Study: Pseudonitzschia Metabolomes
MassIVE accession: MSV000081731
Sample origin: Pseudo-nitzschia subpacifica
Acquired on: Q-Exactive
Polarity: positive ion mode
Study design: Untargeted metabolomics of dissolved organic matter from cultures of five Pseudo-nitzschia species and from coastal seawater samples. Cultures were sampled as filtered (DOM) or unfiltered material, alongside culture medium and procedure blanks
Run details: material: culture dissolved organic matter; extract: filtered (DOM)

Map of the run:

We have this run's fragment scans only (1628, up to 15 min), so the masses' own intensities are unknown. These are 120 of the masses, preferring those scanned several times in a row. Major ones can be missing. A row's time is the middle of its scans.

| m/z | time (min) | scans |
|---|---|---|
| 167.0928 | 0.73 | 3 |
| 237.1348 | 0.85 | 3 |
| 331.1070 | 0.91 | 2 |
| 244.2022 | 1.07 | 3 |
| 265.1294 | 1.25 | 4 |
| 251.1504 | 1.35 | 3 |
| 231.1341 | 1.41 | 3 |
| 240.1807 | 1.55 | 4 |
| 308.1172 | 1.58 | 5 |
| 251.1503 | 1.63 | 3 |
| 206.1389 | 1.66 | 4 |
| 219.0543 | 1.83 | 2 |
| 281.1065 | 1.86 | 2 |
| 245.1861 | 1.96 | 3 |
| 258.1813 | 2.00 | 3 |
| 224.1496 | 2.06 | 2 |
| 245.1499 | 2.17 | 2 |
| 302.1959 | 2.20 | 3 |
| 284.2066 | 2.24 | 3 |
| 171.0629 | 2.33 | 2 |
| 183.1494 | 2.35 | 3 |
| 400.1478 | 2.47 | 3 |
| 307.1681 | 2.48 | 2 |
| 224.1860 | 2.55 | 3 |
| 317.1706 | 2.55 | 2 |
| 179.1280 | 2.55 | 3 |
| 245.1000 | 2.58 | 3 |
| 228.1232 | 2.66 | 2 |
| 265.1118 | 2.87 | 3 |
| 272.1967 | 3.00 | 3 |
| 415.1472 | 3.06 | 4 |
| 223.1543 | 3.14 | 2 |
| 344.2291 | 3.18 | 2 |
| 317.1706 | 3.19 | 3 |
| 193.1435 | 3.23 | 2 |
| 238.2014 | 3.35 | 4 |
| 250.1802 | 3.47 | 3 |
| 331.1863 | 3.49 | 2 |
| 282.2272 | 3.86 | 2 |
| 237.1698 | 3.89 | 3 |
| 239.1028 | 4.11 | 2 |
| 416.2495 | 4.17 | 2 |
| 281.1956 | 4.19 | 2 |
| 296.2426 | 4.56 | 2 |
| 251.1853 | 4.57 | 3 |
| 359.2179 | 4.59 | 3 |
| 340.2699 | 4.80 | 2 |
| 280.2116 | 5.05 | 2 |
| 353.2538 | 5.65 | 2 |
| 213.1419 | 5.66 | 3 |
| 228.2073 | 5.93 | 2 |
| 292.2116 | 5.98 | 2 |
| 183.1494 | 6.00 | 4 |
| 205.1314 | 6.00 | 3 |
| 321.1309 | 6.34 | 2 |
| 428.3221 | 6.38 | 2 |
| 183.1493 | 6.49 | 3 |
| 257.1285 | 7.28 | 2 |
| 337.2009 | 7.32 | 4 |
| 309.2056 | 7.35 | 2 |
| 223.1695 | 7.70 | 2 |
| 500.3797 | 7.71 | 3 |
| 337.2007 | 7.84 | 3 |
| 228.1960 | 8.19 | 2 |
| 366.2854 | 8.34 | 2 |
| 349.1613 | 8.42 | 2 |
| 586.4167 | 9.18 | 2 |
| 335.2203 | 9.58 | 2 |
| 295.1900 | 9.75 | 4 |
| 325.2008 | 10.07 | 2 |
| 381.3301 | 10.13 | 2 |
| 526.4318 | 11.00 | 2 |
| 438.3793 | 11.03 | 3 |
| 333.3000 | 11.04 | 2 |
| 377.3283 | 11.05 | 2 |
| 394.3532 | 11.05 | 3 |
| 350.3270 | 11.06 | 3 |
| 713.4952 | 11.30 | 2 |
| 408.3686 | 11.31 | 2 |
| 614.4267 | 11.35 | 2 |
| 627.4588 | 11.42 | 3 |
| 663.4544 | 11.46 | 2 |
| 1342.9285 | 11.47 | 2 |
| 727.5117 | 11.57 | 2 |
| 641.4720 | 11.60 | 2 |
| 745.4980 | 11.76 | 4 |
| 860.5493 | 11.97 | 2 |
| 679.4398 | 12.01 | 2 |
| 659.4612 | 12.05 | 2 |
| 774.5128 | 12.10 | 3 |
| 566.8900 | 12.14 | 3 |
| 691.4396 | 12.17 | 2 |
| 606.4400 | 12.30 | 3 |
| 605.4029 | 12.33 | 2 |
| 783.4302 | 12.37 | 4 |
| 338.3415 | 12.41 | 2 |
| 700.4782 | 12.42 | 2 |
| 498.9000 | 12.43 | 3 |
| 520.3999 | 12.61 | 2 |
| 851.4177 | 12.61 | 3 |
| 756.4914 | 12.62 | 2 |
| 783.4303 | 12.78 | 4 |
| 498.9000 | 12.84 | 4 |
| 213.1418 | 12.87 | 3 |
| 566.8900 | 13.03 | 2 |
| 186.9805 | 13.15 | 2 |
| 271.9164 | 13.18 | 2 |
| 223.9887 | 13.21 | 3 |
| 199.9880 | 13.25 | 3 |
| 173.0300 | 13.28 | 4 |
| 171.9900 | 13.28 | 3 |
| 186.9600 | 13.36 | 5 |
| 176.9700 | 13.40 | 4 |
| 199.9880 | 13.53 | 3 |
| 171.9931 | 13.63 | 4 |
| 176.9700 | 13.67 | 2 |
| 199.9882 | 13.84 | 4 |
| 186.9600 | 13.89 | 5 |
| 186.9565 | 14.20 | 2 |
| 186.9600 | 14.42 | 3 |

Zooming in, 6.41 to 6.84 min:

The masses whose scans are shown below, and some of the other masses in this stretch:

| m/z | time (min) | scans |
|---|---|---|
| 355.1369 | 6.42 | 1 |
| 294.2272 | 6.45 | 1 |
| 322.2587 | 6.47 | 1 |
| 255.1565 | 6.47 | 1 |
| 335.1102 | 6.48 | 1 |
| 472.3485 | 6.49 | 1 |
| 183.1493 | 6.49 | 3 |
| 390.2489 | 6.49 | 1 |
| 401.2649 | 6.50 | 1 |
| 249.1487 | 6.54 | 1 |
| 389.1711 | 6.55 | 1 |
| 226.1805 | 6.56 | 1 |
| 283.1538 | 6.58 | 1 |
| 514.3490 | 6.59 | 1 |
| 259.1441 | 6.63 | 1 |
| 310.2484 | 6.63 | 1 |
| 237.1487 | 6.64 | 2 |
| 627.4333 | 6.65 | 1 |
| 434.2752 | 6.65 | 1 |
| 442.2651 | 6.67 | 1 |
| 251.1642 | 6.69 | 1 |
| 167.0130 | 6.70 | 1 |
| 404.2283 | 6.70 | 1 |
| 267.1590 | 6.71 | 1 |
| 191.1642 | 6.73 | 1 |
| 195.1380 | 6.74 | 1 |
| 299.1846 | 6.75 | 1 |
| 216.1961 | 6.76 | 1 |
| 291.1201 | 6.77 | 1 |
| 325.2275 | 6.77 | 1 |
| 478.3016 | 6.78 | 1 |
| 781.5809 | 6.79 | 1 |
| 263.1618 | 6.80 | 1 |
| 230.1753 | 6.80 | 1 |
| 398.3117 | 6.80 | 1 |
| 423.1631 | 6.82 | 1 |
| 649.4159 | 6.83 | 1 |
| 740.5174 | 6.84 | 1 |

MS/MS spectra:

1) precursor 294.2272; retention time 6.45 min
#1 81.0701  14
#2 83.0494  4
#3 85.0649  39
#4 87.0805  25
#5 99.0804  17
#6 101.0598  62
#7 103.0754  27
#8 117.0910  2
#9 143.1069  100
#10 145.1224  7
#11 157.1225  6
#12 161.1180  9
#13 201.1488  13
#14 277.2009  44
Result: C14H32NO5+; most likely C14H28O5 as [M+NH4]+. No structure assigned. Likely class: Organooxygen compounds.
Peak formulas, by exact mass:
81.0701 C6H9+
83.0494 C5H7O+
85.0649 C5H9O+
87.0805 C5H11O+
99.0804 C6H11O+
101.0598 C5H9O2+
103.0754 C5H11O2+
143.1069 C8H15O2+
145.1224 C8H17O2+
157.1225 C9H17O2+
161.1180 C8H17O3+
201.1488 C11H21O3+
277.2009 C14H29O5+ loss of NH3

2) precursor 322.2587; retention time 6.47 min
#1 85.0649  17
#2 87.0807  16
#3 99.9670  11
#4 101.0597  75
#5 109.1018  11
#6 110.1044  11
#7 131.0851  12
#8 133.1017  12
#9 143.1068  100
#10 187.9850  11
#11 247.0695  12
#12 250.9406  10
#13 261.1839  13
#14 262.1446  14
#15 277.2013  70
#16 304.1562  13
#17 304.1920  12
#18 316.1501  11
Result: Best ion formula, uncertain: C16H36NO5+.
Peak formulas, by exact mass:
85.0649 C5H9O+
87.0807 C5H11O+
101.0597 C5H9O2+
109.1018 C8H13+
131.0851 C10H11+
133.1017 C10H13+
143.1068 C8H15O2+
277.2013 C14H29O5+ loss of C2H7N

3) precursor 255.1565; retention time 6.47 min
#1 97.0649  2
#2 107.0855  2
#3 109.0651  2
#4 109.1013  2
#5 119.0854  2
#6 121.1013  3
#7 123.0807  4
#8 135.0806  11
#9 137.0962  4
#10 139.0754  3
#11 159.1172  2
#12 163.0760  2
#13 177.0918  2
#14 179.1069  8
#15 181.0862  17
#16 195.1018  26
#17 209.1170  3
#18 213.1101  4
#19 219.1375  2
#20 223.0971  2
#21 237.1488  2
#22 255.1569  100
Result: Best ion formula, uncertain: C12H24NaO4+. Another ion of the same compound would help confirm this.

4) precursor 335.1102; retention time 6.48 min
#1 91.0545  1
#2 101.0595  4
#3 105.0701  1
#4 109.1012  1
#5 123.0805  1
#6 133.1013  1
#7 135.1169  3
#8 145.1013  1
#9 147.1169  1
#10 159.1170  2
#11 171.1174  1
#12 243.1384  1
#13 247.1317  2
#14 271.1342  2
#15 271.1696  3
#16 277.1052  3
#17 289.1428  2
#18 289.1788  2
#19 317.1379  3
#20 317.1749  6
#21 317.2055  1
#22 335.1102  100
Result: Best ion formula, uncertain: C15H20NaO7+.
Peak formulas, by exact mass:
91.0545 C7H7+
101.0595 C5H9O2+
105.0701 C8H9+
109.1012 C8H13+
123.0805 C8H11O+
133.1013 C10H13+
135.1169 C10H15+
145.1013 C11H13+
147.1169 C11H15+
159.1170 C12H15+
171.1174 C13H15+
247.1317 C13H20NaO3+ loss of C2O4
277.1052 C13H18NaO5+ loss of C2H2O2
335.1102 C15H20NaO7+ precursor

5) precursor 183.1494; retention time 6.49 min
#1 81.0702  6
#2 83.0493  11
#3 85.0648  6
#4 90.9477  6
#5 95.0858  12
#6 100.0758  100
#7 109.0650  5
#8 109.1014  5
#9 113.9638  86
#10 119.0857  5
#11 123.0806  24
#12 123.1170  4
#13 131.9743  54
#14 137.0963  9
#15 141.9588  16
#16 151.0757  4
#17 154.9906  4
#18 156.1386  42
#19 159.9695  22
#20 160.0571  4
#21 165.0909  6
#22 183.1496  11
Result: C10H19N2O+; most likely C10H18N2O as [M+H]+. No structure assigned.
Peak formulas, by exact mass:
81.0702 C6H9+
83.0493 C5H7O+
85.0648 C5H9O+ loss of C5H10N2
95.0858 C7H11+ loss of C3H8N2O
100.0758 C5H10NO+ loss of C5H9N
109.0650 C7H9O+ loss of C3H10N2
109.1014 C8H13+ loss of C2H6N2O
119.0857 C9H11+
123.0806 C8H11O+ loss of C2H8N2
137.0963 C9H13O+ loss of CH6N2
156.1386 C9H18NO+ loss of HCN
183.1496 C10H19N2O+ precursor

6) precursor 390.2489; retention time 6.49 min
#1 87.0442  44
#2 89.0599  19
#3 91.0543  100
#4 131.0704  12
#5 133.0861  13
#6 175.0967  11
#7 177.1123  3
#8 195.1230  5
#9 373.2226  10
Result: [M+NH4]+ of C19H32O7, probably OCCOCCOCCOCCOCCOCCOCc1ccccc1.
Peak formulas, by exact mass:
87.0442 C4H7O2+
89.0599 C4H9O2+
91.0543 C7H7+ benzyl/tropylium
131.0704 C6H11O3+
133.0861 C6H13O3+
175.0967 C8H15O4+
195.1230 C8H19O5+
373.2226 C19H33O7+ loss of NH3
Structure candidates for C19H32O7 [M+NH4]+, most likely first:
OCCOCCOCCOCCOCCOCCOCc1ccccc1: 0.74
not listed: 0.26

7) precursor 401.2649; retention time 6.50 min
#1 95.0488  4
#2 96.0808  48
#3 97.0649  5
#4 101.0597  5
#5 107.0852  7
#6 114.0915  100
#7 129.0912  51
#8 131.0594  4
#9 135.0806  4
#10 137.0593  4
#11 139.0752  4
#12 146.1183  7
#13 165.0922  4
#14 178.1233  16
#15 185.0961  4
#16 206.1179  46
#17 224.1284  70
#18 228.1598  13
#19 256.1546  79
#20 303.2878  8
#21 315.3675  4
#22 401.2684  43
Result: Tentatively COC(=O)CCCCCNC(=O)CCCCC(=O)NCCCCCC(=O)OC (C20H36N2O6, [M+H]+).
Peak formulas, by exact mass:
96.0808 C6H10N+
97.0649 C6H9O+
101.0597 C5H9O2+
107.0852 C8H11+
114.0915 C6H12NO+
129.0912 C7H13O2+
146.1183 C7H16NO2+
178.1233 C11H16NO+
185.0961 C13H13O+
206.1179 C12H16NO2+
224.1284 C12H18NO3+
228.1598 C12H22NO3+
256.1546 C13H22NO4+
401.2684 C20H37N2O6+ precursor
Structure candidates for C20H36N2O6 [M+H]+, most likely first:
COC(=O)CCCCCNC(=O)CCCCC(=O)NCCCCCC(=O)OC: 0.62
not listed: 0.38

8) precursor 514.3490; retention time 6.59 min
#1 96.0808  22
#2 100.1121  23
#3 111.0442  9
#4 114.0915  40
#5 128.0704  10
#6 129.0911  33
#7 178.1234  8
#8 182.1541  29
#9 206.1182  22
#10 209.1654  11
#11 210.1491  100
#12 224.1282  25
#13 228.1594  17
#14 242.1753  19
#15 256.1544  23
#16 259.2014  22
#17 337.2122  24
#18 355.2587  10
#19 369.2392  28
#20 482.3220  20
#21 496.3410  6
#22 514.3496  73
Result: C26H48N3O7+; most likely C26H47N3O7 as [M+H]+. No structure assigned.
Peak formulas, by exact mass:
96.0808 C6H10N+
100.1121 C6H14N+
111.0442 C6H7O2+
114.0915 C6H12NO+
128.0704 C6H10NO2+
129.0911 C7H13O2+
178.1234 C11H16NO+
182.1541 C11H20NO+
206.1182 C12H16NO2+
209.1654 C12H21N2O+
210.1491 C12H20NO2+
224.1282 C12H18NO3+
228.1594 C12H22NO3+
242.1753 C13H24NO3+
256.1544 C13H22NO4+
259.2014 C13H27N2O3+
337.2122 C18H29N2O4+
355.2587 C19H35N2O4+
369.2392 C19H33N2O5+
482.3220 C25H44N3O6+ loss of CH4O
514.3496 C26H48N3O7+ precursor
Structure candidates for C26H47N3O7 [M+H]+, most likely first:
COC(=O)CCCCCNC(=O)CCCCCNC(=O)CCCCCNC(=O)CCCCC(=O)OC: 0.46
not listed: 0.54

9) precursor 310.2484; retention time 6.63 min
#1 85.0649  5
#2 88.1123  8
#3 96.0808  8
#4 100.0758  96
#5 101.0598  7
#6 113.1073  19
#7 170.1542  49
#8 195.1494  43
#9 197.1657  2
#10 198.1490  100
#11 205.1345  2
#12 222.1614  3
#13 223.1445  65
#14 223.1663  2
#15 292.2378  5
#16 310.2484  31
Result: Tentative formulas, best first: C17H32N3O2+ 0.68. The first would be C17H31N3O2 as [M+H]+. Under C17H32N3O2+: assigned ions: 292.2378 C17H30N3O+, 223.1445 C12H19N2O2+, 198.1490 C11H20NO2+, 195.1494 C11H19N2O+, 170.1542 C10H20NO+, 113.1073 C6H13N2+, 101.0598 C5H9O2+, 100.0758 C5H10NO+, 96.0808 C6H10N+, 88.1123 C5H14N+, 85.0649 C5H9O+. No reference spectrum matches.

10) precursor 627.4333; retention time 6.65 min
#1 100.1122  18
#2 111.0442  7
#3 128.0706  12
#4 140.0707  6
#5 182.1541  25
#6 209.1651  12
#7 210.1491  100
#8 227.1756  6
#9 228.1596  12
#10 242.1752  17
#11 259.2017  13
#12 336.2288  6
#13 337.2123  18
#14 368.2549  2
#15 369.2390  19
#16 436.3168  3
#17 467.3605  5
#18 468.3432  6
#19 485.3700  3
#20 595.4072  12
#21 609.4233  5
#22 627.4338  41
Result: C32H59N4O8+; most likely C32H58N4O8 as [M+H]+. No structure assigned. Likely class: Fatty Acyls.
Peak formulas, by exact mass:
100.1122 C6H14N+
111.0442 C6H7O2+
128.0706 C6H10NO2+
140.0707 C7H10NO2+
182.1541 C11H20NO+
209.1651 C12H21N2O+
210.1491 C12H20NO2+
227.1756 C12H23N2O2+
228.1596 C12H22NO3+
242.1752 C13H24NO3+
259.2017 C13H27N2O3+
336.2288 C18H30N3O3+
337.2123 C18H29N2O4+
369.2390 C19H33N2O5+
467.3605 C25H47N4O4+
468.3432 C25H46N3O5+
595.4072 C31H55N4O7+ loss of CH4O
609.4233 C32H57N4O7+ loss of H2O
627.4338 C32H59N4O8+ precursor

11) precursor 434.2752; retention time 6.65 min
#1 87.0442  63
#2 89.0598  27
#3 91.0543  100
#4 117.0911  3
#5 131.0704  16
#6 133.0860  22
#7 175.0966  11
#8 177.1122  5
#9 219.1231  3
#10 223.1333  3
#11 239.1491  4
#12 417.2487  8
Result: [M+NH4]+ of C21H36O8, probably OCCOCCOCCOCCOCCOCCOCCOCc1ccccc1. Likely class: Benzene and substituted derivatives.
Peak formulas, by exact mass:
87.0442 C4H7O2+
89.0598 C4H9O2+
91.0543 C7H7+ benzyl/tropylium
131.0704 C6H11O3+
133.0860 C6H13O3+
175.0966 C8H15O4+
177.1122 C8H17O4+
417.2487 C21H37O8+ loss of NH3
Structure candidates for C21H36O8 [M+NH4]+, most likely first:
OCCOCCOCCOCCOCCOCCOCCOCc1ccccc1: 0.74
not listed: 0.26

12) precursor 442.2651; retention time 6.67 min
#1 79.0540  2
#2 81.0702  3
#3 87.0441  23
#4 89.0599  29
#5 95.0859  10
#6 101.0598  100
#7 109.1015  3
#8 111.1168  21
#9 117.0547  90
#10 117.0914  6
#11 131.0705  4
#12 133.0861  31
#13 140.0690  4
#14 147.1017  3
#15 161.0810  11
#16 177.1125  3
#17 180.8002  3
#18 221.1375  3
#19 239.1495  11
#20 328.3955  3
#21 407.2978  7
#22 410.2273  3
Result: C19H40NO10+; most likely C19H36O10 as [M+NH4]+. No structure assigned.
Peak formulas, by exact mass:
87.0441 C4H7O2+
89.0599 C4H9O2+
95.0859 C7H11+
101.0598 C5H9O2+
111.1168 C8H15+
117.0547 C5H9O3+
117.0914 C6H13O2+
131.0705 C6H11O3+
133.0861 C6H13O3+
161.0810 C7H13O4+
239.1495 C10H23O6+

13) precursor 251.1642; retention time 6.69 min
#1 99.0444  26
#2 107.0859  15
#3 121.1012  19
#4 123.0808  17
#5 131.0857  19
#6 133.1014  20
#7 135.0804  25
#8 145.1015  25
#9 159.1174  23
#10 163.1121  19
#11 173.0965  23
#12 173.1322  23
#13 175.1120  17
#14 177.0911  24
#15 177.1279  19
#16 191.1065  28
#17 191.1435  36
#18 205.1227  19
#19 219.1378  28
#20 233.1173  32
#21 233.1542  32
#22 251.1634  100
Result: C15H23O3+; most likely C15H22O3 as [M+H]+. No structure assigned.
Peak formulas, by exact mass:
99.0444 C5H7O2+
107.0859 C8H11+
121.1012 C9H13+
123.0808 C8H11O+
131.0857 C10H11+
133.1014 C10H13+
135.0804 C9H11O+
145.1015 C11H13+
159.1174 C12H15+ loss of C3H8O3
163.1121 C11H15O+ loss of C4H8O2
173.0965 C12H13O+
173.1322 C13H17+ loss of C2H6O3
175.1120 C12H15O+ loss of C3H8O2
177.0911 C11H13O2+ loss of C4H10O
177.1279 C12H17O+ loss of C3H6O2
191.1065 C12H15O2+ loss of C3H8O
191.1435 C13H19O+ loss of C2H4O2
205.1227 C13H17O2+ loss of C2H6O
219.1378 C14H19O2+ loss of CH4O
233.1542 C15H21O2+ loss of H2O
251.1634 C15H23O3+ precursor

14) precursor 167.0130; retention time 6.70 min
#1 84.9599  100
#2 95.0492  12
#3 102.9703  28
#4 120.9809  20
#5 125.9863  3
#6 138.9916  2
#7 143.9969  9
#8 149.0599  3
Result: Likely inorganic or metal-containing ion.

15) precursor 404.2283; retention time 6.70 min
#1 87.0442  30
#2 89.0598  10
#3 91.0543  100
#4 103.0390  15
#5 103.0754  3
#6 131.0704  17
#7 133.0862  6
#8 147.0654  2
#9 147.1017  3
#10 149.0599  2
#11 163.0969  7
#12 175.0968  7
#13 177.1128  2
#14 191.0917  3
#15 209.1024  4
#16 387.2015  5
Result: C19H34NO8+; most likely C19H30O8 as [M+NH4]+. No structure assigned. Likely class: Benzene and substituted derivatives.
Peak formulas, by exact mass:
87.0442 C4H7O2+
89.0598 C4H9O2+
91.0543 C7H7+
103.0390 C4H7O3+
131.0704 C6H11O3+
133.0862 C6H13O3+
163.0969 C7H15O4+
175.0968 C8H15O4+
387.2015 C19H31O8+ loss of NH3
Structure candidates for C19H30O8 [M+NH4]+, most likely first:
O=C(COCCOCCOCCOCCOCCO)OCc1ccccc1: 0.34
O=C(O)COCCOCCOCCOCCOCCOCc1ccccc1: 0.28
not listed: 0.38

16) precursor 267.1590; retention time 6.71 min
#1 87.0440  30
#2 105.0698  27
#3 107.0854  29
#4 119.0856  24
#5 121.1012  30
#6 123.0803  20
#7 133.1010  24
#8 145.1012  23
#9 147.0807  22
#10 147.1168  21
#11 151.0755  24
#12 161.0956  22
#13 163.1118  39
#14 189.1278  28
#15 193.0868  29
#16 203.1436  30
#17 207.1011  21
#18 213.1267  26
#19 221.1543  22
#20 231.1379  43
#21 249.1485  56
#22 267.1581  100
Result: Ion formula C15H23O4+; adduct and structure open.
Peak formulas, by exact mass:
87.0440 C4H7O2+
105.0698 C8H9+
107.0854 C8H11+
119.0856 C9H11+
121.1012 C9H13+
123.0803 C8H11O+
133.1010 C10H13+
145.1012 C11H13+
147.0807 C10H11O+
147.1168 C11H15+
151.0755 C9H11O2+
161.0956 C11H13O+
163.1118 C11H15O+
189.1278 C13H17O+ loss of C2H6O3
193.0868 C11H13O3+ loss of C4H10O
203.1436 C14H19O+ loss of CH2O2 + H2O
207.1011 C12H15O3+ loss of C3H8O
213.1267 C15H17O+ loss of 3 H2O
221.1543 C14H21O2+ loss of CH2O2
231.1379 C15H19O2+ loss of 2 H2O
249.1485 C15H21O3+ loss of H2O
267.1581 C15H23O4+ precursor

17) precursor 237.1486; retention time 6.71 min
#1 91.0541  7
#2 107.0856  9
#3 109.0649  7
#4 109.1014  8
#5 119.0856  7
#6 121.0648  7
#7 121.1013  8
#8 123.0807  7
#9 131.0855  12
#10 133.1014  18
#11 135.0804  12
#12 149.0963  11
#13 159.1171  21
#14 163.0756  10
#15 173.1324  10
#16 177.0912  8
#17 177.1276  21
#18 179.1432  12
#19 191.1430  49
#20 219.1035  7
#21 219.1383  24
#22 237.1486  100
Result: C14H21O3+; most likely C14H20O3 as [M+H]+. No structure assigned.
Peak formulas, by exact mass:
91.0541 C7H7+
107.0856 C8H11+
109.0649 C7H9O+
109.1014 C8H13+
119.0856 C9H11+
121.0648 C8H9O+
121.1013 C9H13+
123.0807 C8H11O+
131.0855 C10H11+
133.1014 C10H13+
135.0804 C9H11O+
149.0963 C10H13O+ loss of C4H8O2
159.1171 C12H15+ loss of C2H6O3
163.0756 C10H11O2+ loss of C4H10O
173.1324 C13H17+ loss of CH2O2 + H2O
177.0912 C11H13O2+ loss of C3H8O
177.1276 C12H17O+ loss of C2H4O2
179.1432 C12H19O+ loss of C2H2O2
191.1430 C13H19O+ loss of CH2O2
219.1383 C14H19O2+ loss of H2O
237.1486 C14H21O3+ precursor

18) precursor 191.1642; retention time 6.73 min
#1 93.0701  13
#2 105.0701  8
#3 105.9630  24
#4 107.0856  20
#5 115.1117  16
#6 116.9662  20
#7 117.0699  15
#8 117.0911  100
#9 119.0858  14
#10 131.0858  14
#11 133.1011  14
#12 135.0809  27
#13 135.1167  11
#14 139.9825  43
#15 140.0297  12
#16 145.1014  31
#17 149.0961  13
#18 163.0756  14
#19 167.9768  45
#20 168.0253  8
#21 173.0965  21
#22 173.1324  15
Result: Best ion formula, uncertain: C10H23O3+. Some main peaks are unassigned, so the spectrum may be mixed.

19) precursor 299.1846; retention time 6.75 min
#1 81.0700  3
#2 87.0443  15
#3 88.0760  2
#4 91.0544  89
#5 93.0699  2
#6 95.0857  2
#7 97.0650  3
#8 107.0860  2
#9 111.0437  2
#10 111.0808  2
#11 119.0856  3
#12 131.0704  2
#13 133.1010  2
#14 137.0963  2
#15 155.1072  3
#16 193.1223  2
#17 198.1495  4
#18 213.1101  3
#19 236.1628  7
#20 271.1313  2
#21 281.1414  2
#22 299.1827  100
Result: Fragments with one fitting formula: 91.0544 C7H7+, 87.0443 C4H7O2+. Commonly read as 91.0544 (benzyl or tropylium), though other structures fit. Tentative formulas, best first: C16H27O5+ 0.40. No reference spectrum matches.

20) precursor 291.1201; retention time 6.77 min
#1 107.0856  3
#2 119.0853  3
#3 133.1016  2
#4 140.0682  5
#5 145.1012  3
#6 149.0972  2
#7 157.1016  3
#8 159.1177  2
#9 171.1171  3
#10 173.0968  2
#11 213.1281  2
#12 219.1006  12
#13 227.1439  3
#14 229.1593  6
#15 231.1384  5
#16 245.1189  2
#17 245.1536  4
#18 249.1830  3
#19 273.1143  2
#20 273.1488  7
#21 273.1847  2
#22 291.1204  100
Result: Best ion formula, uncertain: C14H20NaO5+. Another ion of the same compound would help confirm this.
Peak formulas, by exact mass:
107.0856 C8H11+
119.0853 C9H11+
133.1016 C10H13+
145.1012 C11H13+
149.0972 C10H13O+
157.1016 C12H13+
159.1177 C12H15+
171.1171 C13H15+
173.0968 C12H13O+
291.1204 C14H20NaO5+ precursor

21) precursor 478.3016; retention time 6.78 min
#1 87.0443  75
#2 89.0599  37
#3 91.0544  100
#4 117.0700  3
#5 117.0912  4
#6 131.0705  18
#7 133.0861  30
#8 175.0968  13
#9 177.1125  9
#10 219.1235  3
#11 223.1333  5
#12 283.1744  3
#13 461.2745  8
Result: Tentatively OCCOCCOCCOCCOCCOCCOCCOCCOCc1ccccc1 (C23H40O9, [M+NH4]+). Likely class: Benzene and substituted derivatives.
Peak formulas, by exact mass:
87.0443 C4H7O2+
89.0599 C4H9O2+
91.0544 C7H7+
117.0912 C6H13O2+
131.0705 C6H11O3+
133.0861 C6H13O3+
175.0968 C8H15O4+
177.1125 C8H17O4+
223.1333 C13H19O3+
461.2745 C23H41O9+ loss of NH3
Structure candidates for C23H40O9 [M+NH4]+, most likely first:
OCCOCCOCCOCCOCCOCCOCCOCCOCc1ccccc1: 0.63
OCCOCCOCCOCCOCCOCCOCCOCC(O)Cc1ccccc1: 0.03
not listed: 0.34

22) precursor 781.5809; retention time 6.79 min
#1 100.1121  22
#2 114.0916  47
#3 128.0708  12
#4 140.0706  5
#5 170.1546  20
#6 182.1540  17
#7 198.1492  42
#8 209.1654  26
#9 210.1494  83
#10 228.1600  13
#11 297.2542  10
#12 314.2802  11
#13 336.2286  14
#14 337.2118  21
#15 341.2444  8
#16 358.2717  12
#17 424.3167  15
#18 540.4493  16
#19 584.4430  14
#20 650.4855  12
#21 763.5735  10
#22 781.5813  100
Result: Fragments with one fitting formula: 170.1546 C10H20NO+, 140.0706 C7H10NO2+, 128.0708 C6H10NO2+, 114.0916 C6H12NO+, 100.1121 C6H14N+. No formula scored well. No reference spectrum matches.

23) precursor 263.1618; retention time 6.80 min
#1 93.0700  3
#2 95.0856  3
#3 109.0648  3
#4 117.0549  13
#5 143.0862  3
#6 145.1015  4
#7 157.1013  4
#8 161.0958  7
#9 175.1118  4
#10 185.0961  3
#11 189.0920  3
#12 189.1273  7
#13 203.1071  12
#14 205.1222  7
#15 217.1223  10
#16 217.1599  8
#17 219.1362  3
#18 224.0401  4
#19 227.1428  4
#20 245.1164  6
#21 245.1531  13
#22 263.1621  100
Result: Best ion formula, uncertain: C14H24NaO3+. Another ion of the same compound would help confirm this.

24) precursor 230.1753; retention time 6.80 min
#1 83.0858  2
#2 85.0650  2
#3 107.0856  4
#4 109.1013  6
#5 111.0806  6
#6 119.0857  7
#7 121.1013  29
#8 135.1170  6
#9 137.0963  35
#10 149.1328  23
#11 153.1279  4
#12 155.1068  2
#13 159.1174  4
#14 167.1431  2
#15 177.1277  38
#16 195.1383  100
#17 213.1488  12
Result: C12H24NO3+; most likely C12H20O3 as [M+NH4]+. No structure assigned. Likely class: Lactones.
Peak formulas, by exact mass:
107.0856 C8H11+
109.1013 C8H13+
111.0806 C7H11O+
119.0857 C9H11+
121.1013 C9H13+
135.1170 C10H15+
137.0963 C9H13O+
149.1328 C11H17+
159.1174 C12H15+
177.1277 C12H17O+ loss of 2 H2O + NH3
195.1383 C12H19O2+ loss of H2O + NH3
213.1488 C12H21O3+ loss of NH3

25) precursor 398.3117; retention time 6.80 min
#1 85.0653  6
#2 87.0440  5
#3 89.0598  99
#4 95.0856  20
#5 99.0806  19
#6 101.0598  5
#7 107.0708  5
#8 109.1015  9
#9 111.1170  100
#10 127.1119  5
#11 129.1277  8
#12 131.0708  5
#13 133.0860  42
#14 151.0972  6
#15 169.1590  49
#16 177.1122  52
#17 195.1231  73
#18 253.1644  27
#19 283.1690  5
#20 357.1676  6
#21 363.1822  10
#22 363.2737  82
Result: Neutral losses: H2O + NH3 to 363.2737. Fragments with one fitting formula: 169.1590 C11H21O+, 151.0972 C6H15O4+, 133.0860 C6H13O3+, 131.0708 C6H11O3+, 129.1277 C8H17O+, 127.1119 C8H15O+, 111.1170 C8H15+, 109.1015 C8H13+, 101.0598 C5H9O2+, 99.0806 C6H11O+, 95.0856 C7H11+, 89.0598 C4H9O2+, 87.0440 C4H7O2+, 85.0653 C5H9O+. Commonly read as 133.0860 (polyethylene glycol unit), 89.0598 (polyethylene glycol unit), though other structures fit. No formula scored well. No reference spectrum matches.

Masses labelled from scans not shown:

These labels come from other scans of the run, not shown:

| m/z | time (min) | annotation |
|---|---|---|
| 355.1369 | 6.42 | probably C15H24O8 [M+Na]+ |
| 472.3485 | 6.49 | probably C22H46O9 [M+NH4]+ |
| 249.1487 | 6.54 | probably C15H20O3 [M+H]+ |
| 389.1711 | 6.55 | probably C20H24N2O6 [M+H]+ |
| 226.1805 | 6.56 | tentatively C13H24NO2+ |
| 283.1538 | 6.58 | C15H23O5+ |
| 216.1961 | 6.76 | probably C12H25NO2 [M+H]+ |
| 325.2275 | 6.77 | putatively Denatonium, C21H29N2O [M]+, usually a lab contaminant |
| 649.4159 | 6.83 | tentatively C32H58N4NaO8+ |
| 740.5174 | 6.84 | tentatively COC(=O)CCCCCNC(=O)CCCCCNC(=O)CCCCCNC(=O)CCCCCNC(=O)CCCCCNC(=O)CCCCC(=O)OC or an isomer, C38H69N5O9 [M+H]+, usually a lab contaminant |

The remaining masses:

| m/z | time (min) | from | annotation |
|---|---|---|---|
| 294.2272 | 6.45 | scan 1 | probably C14H28O5 [M+NH4]+ |
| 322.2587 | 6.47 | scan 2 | tentatively C16H36NO5+ |
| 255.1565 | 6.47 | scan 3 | tentatively C12H24NaO4+ |
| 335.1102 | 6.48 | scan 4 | tentatively C15H20NaO7+ |
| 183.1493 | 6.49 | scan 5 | probably C10H18N2O [M+H]+ |
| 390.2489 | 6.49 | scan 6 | likely OCCOCCOCCOCCOCCOCCOCc1ccccc1, C19H32O7 [M+NH4]+, usually a lab contaminant |
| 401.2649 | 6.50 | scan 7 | tentatively COC(=O)CCCCCNC(=O)CCCCC(=O)NCCCCCC(=O)OC, C20H36N2O6 [M+H]+, usually a lab contaminant |
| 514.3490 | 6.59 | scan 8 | probably C26H47N3O7 [M+H]+ |
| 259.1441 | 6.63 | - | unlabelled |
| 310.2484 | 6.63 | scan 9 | unlabelled |
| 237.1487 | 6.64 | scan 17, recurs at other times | probably C14H20O3 [M+H]+ (perhaps background, or a peak's tail) |
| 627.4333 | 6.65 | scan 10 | probably C32H58N4O8 [M+H]+ |
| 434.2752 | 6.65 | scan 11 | likely OCCOCCOCCOCCOCCOCCOCCOCc1ccccc1, C21H36O8 [M+NH4]+, usually a lab contaminant |
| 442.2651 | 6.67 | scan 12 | probably C19H36O10 [M+NH4]+ |
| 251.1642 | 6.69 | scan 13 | probably C15H22O3 [M+H]+ |
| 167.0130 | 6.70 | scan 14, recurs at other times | probably an inorganic or metal-containing ion (perhaps background, or a peak's tail) |
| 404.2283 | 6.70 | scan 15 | probably C19H30O8 [M+NH4]+, in a PEG-type series, so probably a contaminant |
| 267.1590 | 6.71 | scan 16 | C15H23O4+ |
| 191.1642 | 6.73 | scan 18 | tentatively C10H23O3+ (the spectrum may be mixed) |
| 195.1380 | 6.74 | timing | probably [M+H-H2O]+ of the molecule that gives 230.1753 (C12H20O3) |
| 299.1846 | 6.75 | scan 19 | unlabelled |
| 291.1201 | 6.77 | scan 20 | tentatively C14H20NaO5+ |
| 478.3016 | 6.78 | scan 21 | tentatively OCCOCCOCCOCCOCCOCCOCCOCCOCc1ccccc1, C23H40O9 [M+NH4]+, usually a lab contaminant |
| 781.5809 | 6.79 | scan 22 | unlabelled |
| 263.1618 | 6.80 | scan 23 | tentatively C14H24NaO3+ |
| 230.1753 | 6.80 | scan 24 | probably C12H20O3 [M+NH4]+ |
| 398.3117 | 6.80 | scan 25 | unlabelled |
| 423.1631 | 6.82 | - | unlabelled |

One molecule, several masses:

- At 6.80 min, 2 masses probably come from one molecule, C12H20O3: 230.1753 [M+NH4]+ and 195.1380 [M+H-H2O]+.